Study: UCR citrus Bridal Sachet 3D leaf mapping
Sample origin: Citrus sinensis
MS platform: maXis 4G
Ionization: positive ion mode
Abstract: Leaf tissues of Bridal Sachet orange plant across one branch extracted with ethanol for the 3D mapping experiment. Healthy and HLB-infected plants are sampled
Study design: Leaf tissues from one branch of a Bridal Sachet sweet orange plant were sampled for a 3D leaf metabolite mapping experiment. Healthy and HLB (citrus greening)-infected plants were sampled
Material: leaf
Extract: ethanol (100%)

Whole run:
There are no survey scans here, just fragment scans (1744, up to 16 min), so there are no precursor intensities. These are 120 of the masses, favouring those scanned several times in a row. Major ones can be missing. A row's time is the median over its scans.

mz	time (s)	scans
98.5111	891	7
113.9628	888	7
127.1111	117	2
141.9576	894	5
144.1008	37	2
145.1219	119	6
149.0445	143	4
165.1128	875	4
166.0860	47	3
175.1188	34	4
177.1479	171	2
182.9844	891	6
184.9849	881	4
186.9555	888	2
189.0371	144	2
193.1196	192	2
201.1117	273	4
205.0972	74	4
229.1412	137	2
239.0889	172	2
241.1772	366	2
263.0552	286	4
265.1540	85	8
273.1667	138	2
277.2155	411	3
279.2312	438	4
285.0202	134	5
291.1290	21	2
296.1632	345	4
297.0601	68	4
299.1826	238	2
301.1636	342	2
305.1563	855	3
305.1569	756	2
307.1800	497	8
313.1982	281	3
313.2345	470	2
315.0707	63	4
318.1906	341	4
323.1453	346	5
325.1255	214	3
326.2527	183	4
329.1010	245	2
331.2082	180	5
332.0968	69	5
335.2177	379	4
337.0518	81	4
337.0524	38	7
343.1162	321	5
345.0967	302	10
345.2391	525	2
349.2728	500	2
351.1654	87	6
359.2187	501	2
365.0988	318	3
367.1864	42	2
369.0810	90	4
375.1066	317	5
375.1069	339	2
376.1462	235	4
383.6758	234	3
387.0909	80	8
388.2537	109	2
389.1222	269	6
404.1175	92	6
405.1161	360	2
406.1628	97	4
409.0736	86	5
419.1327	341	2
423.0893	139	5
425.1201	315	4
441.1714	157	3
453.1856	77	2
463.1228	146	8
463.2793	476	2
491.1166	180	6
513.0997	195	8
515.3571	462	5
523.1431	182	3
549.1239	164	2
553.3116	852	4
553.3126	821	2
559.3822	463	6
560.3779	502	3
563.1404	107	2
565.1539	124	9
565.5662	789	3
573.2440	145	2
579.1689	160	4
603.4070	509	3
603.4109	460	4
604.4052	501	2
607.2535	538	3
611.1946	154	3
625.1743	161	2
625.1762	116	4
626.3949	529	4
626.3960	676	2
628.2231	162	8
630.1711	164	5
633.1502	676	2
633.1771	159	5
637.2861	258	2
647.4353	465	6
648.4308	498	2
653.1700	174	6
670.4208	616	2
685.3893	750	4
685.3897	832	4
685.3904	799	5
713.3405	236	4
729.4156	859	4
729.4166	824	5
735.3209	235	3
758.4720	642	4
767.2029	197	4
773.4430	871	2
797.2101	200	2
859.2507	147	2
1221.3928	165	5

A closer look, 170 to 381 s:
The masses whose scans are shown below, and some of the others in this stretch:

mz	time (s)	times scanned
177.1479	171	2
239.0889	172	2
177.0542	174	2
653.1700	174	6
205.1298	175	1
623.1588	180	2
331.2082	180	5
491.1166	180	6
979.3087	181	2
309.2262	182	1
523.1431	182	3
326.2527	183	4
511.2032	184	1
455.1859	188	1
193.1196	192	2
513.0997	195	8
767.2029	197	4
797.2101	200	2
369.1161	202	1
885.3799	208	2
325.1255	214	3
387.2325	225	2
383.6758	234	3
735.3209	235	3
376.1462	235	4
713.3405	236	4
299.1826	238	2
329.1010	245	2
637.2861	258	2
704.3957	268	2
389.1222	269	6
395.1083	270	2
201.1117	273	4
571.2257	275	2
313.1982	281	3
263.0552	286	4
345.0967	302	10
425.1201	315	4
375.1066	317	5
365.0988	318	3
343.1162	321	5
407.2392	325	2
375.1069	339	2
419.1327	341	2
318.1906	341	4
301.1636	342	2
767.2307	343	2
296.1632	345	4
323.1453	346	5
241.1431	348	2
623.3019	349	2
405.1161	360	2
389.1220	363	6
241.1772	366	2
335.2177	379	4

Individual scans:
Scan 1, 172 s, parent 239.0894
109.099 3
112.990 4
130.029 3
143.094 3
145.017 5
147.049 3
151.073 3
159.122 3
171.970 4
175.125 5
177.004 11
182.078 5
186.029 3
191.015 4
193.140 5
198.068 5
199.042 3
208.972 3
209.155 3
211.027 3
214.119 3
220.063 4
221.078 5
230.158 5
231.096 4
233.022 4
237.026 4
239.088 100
Losses from the precursor: H2O to 221.078, HPO3 to 159.122.

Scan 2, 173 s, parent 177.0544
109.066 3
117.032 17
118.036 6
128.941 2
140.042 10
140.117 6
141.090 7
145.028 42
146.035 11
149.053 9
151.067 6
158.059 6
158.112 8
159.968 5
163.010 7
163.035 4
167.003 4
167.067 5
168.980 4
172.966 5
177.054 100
Best ion formula, uncertain: C10H9O3+. Possibly formed in the source.

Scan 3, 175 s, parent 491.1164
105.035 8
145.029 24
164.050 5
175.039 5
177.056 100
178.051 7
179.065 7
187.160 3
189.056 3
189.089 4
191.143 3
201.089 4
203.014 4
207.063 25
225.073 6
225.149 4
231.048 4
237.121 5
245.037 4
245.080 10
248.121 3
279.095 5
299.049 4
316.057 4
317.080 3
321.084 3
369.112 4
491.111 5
Best ion formula, uncertain: C23H23O12+. This scan alone may not settle the call.

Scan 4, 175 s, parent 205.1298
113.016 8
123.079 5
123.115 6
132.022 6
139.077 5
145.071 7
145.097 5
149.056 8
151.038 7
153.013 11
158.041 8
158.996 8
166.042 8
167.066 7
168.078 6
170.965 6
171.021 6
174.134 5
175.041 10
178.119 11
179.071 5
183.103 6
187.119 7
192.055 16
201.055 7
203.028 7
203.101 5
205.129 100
Ion formula C10H18N2NaO+; adduct and structure open. This scan alone may not settle the call.

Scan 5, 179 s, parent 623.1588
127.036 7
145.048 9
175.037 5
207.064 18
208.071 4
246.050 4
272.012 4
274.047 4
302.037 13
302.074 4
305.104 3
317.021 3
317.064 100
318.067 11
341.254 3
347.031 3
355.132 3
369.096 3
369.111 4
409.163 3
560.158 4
[M+H]+ of C28H30O16; a weak lead is COc1cc(-c2oc3cc(O)cc(O)c3c(=O)c2OC2OC(COC(=O)CC(C)(O)CC(=O)O)C(O)C(O)C2O)ccc1O or something close to it.
Annotated peaks: 317.064: C16H13O7+; 207.064: C11H11O4+; 145.048: C6H9O4+
Structure candidates for C28H30O16 [M+H]+, most likely first: COc1cc(-c2oc3cc(O)cc(O)c3c(=O)c2OC2OC(COC(=O)CC(C)(O)CC(=O)O)C(O)C(O)C2O)ccc1O (0.23); not listed (0.77)

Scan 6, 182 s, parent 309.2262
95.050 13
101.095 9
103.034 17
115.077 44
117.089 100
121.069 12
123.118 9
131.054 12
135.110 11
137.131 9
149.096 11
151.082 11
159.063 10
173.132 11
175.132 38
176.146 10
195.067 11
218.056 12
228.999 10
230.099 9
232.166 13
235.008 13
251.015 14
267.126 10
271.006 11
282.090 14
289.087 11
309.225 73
Best ion formula, uncertain: C15H33O6+. This scan alone may not settle the call. Much of the strong signal is not assigned to this ion.

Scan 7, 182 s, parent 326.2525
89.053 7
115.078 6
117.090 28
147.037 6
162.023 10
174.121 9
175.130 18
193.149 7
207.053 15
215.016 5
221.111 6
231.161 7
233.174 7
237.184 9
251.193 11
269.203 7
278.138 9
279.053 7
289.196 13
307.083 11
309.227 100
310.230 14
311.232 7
Likely formula C15H32O6 ([M+NH4]+, ion C15H36NO6+). Class: Organooxygen compounds. This scan alone may not settle the call.
Annotated peaks: 309.227: C15H33O6+ loss of NH3; 237.184: C15H25O2+; 233.174: C12H25O4+; 117.090: C6H13O2+
Structure candidates for C15H32O6 [M+NH4]+, most likely first: OCCCOCCCOCCCOCCCOCCCO (0.37); PPG (5), CC(O)COC(C)COC(C)COC(C)COC(C)CO (0.14); not listed (0.49)

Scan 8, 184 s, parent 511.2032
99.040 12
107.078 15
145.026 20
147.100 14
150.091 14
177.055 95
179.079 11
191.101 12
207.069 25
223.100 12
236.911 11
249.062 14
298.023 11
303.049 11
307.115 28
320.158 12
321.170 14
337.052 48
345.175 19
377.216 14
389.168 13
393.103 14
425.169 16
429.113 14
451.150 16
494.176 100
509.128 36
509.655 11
Losses from the precursor: NH3 to 494.176. Ranked ion formulas (unconfirmed): C22H31N4O10+, score 0.26; C25H32N2NaO8+, score 0.22; C23H35N4O5S2+, score 0.12.

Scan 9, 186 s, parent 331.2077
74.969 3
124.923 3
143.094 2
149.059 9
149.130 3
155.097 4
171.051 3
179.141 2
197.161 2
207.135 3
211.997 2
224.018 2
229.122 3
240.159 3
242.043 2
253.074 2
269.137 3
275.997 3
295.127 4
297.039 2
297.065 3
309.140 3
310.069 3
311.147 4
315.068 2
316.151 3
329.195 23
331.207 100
Appears at about the same time as scan 7, and the two masses fit one molecule, C15H32O6, as [M+NH4]+ there and [M+Na]+ here. So this ion is probably C15H32NaO6+.

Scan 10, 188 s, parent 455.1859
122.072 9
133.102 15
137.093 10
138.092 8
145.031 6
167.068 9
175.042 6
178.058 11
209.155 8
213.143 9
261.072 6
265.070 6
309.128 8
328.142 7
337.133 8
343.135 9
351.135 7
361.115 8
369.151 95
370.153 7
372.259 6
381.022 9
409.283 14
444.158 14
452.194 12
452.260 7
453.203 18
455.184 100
Likely formula C20H32O10 ([M+Na]+, ion C20H32NaO10+). This scan alone may not settle the call.
Annotated peaks: 455.184: precursor; 361.115: C15H21O10+ loss of C5H11Na; 309.128: C14H22NaO6+; 261.072: C12H14NaO5+; 137.093: C7H14NaO+

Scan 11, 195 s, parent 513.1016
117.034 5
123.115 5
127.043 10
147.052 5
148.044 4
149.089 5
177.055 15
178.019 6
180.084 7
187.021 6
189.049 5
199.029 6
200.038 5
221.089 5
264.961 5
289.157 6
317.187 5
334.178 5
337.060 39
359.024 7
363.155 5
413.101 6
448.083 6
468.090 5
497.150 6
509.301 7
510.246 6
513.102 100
Best ion formula, uncertain: C23H22NaO12+. This scan alone may not settle the call.

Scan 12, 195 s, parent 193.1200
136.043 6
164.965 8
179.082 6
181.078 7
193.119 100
Ion formula C10H18NaO2+; adduct and structure open. This ion alone may not settle the call.

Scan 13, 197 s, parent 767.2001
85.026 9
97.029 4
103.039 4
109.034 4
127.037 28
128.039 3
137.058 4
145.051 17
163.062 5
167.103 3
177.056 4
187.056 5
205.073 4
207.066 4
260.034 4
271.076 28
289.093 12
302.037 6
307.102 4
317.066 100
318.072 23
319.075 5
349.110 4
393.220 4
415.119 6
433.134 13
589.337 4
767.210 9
Likely formula C34H38O20 ([M+H]+, ion C34H39O20+).
Annotated peaks: 433.134: C18H25O12+; 393.220: C29H29O+; 349.110: C14H21O10+; 317.066: C16H13O7+; 289.093: C12H17O8+; 271.076: C19H11O2+; 207.066: C11H11O4+; 177.056: C10H9O3+; 127.037: C6H7O3+
Structure candidates for C34H38O20 [M+H]+, most likely first: COc1cc(-c2oc3cc(O)cc(O)c3c(=O)c2OC2OC(COC(=O)CC(C)(O)CC(=O)O)C(O)C(O)C2OC2OC(C)C(=O)C(O)C2O)ccc1O (in silico) (0.11); not listed (0.89)

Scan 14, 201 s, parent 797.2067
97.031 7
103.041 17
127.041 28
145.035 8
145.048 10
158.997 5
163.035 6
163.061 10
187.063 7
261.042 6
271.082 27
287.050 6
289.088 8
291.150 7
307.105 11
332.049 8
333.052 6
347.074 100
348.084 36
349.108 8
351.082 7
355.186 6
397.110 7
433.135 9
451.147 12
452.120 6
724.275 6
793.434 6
Likely formula C35H40O21 ([M+H]+, ion C35H41O21+).
Annotated peaks: 451.147: C18H27O13+; 433.135: C18H25O12+; 397.110: C18H21O10+; 355.186: C22H27O4+; 349.108: C21H17O5+; 347.074: C17H15O8+; 289.088: C12H17O8+; 271.082: C12H15O7+; 163.061: C6H11O5+; 145.048: C6H9O4+

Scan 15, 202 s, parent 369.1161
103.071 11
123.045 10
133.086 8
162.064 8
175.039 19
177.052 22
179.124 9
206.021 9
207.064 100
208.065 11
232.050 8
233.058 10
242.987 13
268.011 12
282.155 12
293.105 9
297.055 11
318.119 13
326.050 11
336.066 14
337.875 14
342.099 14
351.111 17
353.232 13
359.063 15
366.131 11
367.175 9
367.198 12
Ion formula C17H21O9+; adduct and structure open. This scan alone may not settle the call. Much of the strong signal is not assigned to this ion.

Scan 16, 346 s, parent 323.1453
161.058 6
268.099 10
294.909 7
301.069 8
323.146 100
Ion formula C15H24NaO6+; adduct and structure open. This ion alone may not settle the call.

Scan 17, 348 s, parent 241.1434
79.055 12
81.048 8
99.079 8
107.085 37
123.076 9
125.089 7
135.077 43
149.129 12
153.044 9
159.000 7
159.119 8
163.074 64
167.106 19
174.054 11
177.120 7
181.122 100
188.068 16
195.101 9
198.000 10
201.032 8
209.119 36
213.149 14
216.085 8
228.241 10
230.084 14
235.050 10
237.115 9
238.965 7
Losses from the precursor: CO to 213.149, C2H4O2 to 181.122. Low-mass fragments fit 79.055 C6H7+.

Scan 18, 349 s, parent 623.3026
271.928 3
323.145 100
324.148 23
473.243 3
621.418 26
Best ion formula, uncertain: C30H48NaO12+.

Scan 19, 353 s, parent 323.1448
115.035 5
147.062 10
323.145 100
Best ion formula, uncertain: C15H24NaO6+. This ion alone may not settle the call.

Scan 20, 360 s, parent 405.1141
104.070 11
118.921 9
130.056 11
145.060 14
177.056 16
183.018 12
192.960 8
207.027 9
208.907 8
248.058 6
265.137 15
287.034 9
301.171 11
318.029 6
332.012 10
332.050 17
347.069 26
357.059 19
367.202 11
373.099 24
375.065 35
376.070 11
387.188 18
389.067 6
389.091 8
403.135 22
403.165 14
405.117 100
Ion formula C20H21O9+; adduct and structure open. This scan alone may not settle the call. Much of the strong signal is not assigned to this ion.

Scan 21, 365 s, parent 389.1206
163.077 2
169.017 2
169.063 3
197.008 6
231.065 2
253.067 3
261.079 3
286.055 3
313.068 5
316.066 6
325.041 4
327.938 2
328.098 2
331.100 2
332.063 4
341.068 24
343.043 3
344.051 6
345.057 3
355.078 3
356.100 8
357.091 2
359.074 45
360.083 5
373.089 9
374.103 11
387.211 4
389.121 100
Likely formula C20H20O8 ([M+H]+, ion C20H21O8+). Class: Flavonoids.
Annotated peaks: 389.121: precursor; 373.089: C19H17O8+ loss of CH4; 359.074: C18H15O8+ loss of C2H6; 355.078: C19H15O7+; 313.068: C17H13O6+ loss of C3H8O2; 231.065: C13H11O4+; 197.008: C8H5O6+; 169.063: C12H9O+
Structure candidates for C20H20O8 [M+H]+, most likely first: 5-Demethylnobiletin, COc1ccc(-c2cc(=O)c3c(O)c(OC)c(OC)c(OC)c3o2)cc1OC (0.10); UNII-8YB4C23QVN, COc1ccc(-c2cc(=O)c3c(OC)c(OC)c(O)c(OC)c3o2)cc1OC (0.04); 4'-hydroxy-3',5,6,7,8-pentamethoxyflavone, COc1cc(-c2cc(=O)c3c(OC)c(OC)c(OC)c(OC)c3o2)ccc1O (0.04); not listed (0.82)

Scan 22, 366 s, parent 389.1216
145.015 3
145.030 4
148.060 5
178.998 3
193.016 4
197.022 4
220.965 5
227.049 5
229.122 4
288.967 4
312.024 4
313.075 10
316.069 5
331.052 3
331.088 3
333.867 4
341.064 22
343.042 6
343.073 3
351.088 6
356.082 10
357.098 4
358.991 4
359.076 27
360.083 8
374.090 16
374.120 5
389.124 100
Likely formula C20H20O8 ([M+H]+, ion C20H21O8+).

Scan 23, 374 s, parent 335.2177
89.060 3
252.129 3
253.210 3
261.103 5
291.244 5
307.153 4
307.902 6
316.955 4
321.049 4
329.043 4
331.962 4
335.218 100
Best ion formula, uncertain: C18H32NaO4+. This scan alone may not settle the call.

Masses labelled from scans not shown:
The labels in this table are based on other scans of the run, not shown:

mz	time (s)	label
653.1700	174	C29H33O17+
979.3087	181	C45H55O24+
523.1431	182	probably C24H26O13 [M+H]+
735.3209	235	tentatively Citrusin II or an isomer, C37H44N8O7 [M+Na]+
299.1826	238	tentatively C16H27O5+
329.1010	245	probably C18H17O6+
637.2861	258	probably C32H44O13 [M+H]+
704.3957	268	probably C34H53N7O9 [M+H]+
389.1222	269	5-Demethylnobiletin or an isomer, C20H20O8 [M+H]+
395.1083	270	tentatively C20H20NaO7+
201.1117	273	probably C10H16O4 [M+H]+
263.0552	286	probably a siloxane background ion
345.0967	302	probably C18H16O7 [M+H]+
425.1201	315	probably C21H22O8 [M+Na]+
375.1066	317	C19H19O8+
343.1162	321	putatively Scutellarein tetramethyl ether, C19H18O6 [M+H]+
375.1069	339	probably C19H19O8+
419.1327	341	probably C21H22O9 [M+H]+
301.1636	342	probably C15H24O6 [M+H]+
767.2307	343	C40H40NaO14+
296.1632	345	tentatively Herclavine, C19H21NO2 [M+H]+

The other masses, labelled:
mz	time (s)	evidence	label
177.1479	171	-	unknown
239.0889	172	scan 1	unknown
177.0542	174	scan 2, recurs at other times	tentatively C10H9O3+ (perhaps background, or a peak's tail)
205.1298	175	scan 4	probably C10H18N2NaO+
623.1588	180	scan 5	tentatively COc1cc(-c2oc3cc(O)cc(O)c3c(=O)c2OC2OC(COC(=O)CC(C)(O)CC(=O)O)C(O)C(O)C2O)ccc1O or an isomer, C28H30O16 [M+H]+
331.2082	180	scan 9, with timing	probably [M+Na]+ of the molecule that gives 326.2527 (C15H32O6)
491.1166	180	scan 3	tentatively C23H23O12+
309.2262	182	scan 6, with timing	probably [M+H]+ of the molecule that gives 326.2527 (C15H32O6)
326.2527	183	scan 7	probably C15H32O6 [M+NH4]+
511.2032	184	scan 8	unknown
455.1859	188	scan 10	probably C20H32O10 [M+Na]+
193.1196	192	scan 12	probably C10H18NaO2+
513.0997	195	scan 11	tentatively C23H22NaO12+
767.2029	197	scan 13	probably C34H38O20 [M+H]+
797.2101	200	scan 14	probably C35H40O21 [M+H]+
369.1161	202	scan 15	probably C17H21O9+ (the spectrum may be mixed)
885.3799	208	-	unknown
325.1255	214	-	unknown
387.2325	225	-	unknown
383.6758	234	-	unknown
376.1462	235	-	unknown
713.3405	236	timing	probably [M+H]+ of the molecule that gives 735.3209 (tentatively Citrusin II or an isomer)
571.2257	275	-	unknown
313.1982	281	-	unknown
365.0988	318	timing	probably [M+Na]+ of the molecule that gives 343.1162 (putatively Scutellarein tetramethyl ether)
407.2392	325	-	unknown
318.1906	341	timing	probably [M+NH4]+ of the molecule that gives 301.1636 (C15H24O6)
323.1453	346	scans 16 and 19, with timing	probably [M+Na]+ of the molecule that gives 301.1636 (C15H24O6)
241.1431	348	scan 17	unknown
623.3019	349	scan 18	tentatively C30H48NaO12+
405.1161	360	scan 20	probably C20H21O9+ (the spectrum may be mixed)
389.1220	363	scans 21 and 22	probably C20H20O8 [M+H]+
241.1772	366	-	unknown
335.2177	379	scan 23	tentatively C18H32NaO4+

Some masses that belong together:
- At 183 s, 3 masses probably come from one molecule, C15H32O6: 326.2527 [M+NH4]+, 309.2262 [M+H]+ and 331.2082 [M+Na]+.
- At 235 s, 2 masses probably come from one molecule, tentatively Citrusin II or an isomer (C37H44N8O7): 735.3209 [M+Na]+ and 713.3405 [M+H]+.
- At 321 s, 2 masses probably come from one molecule, putatively Scutellarein tetramethyl ether (C19H18O6): 343.1162 [M+H]+ and 365.0988 [M+Na]+.
- At 342 s, 3 masses probably come from one molecule, C15H24O6: 301.1636 [M+H]+, 323.1453 [M+Na]+ and 318.1906 [M+NH4]+.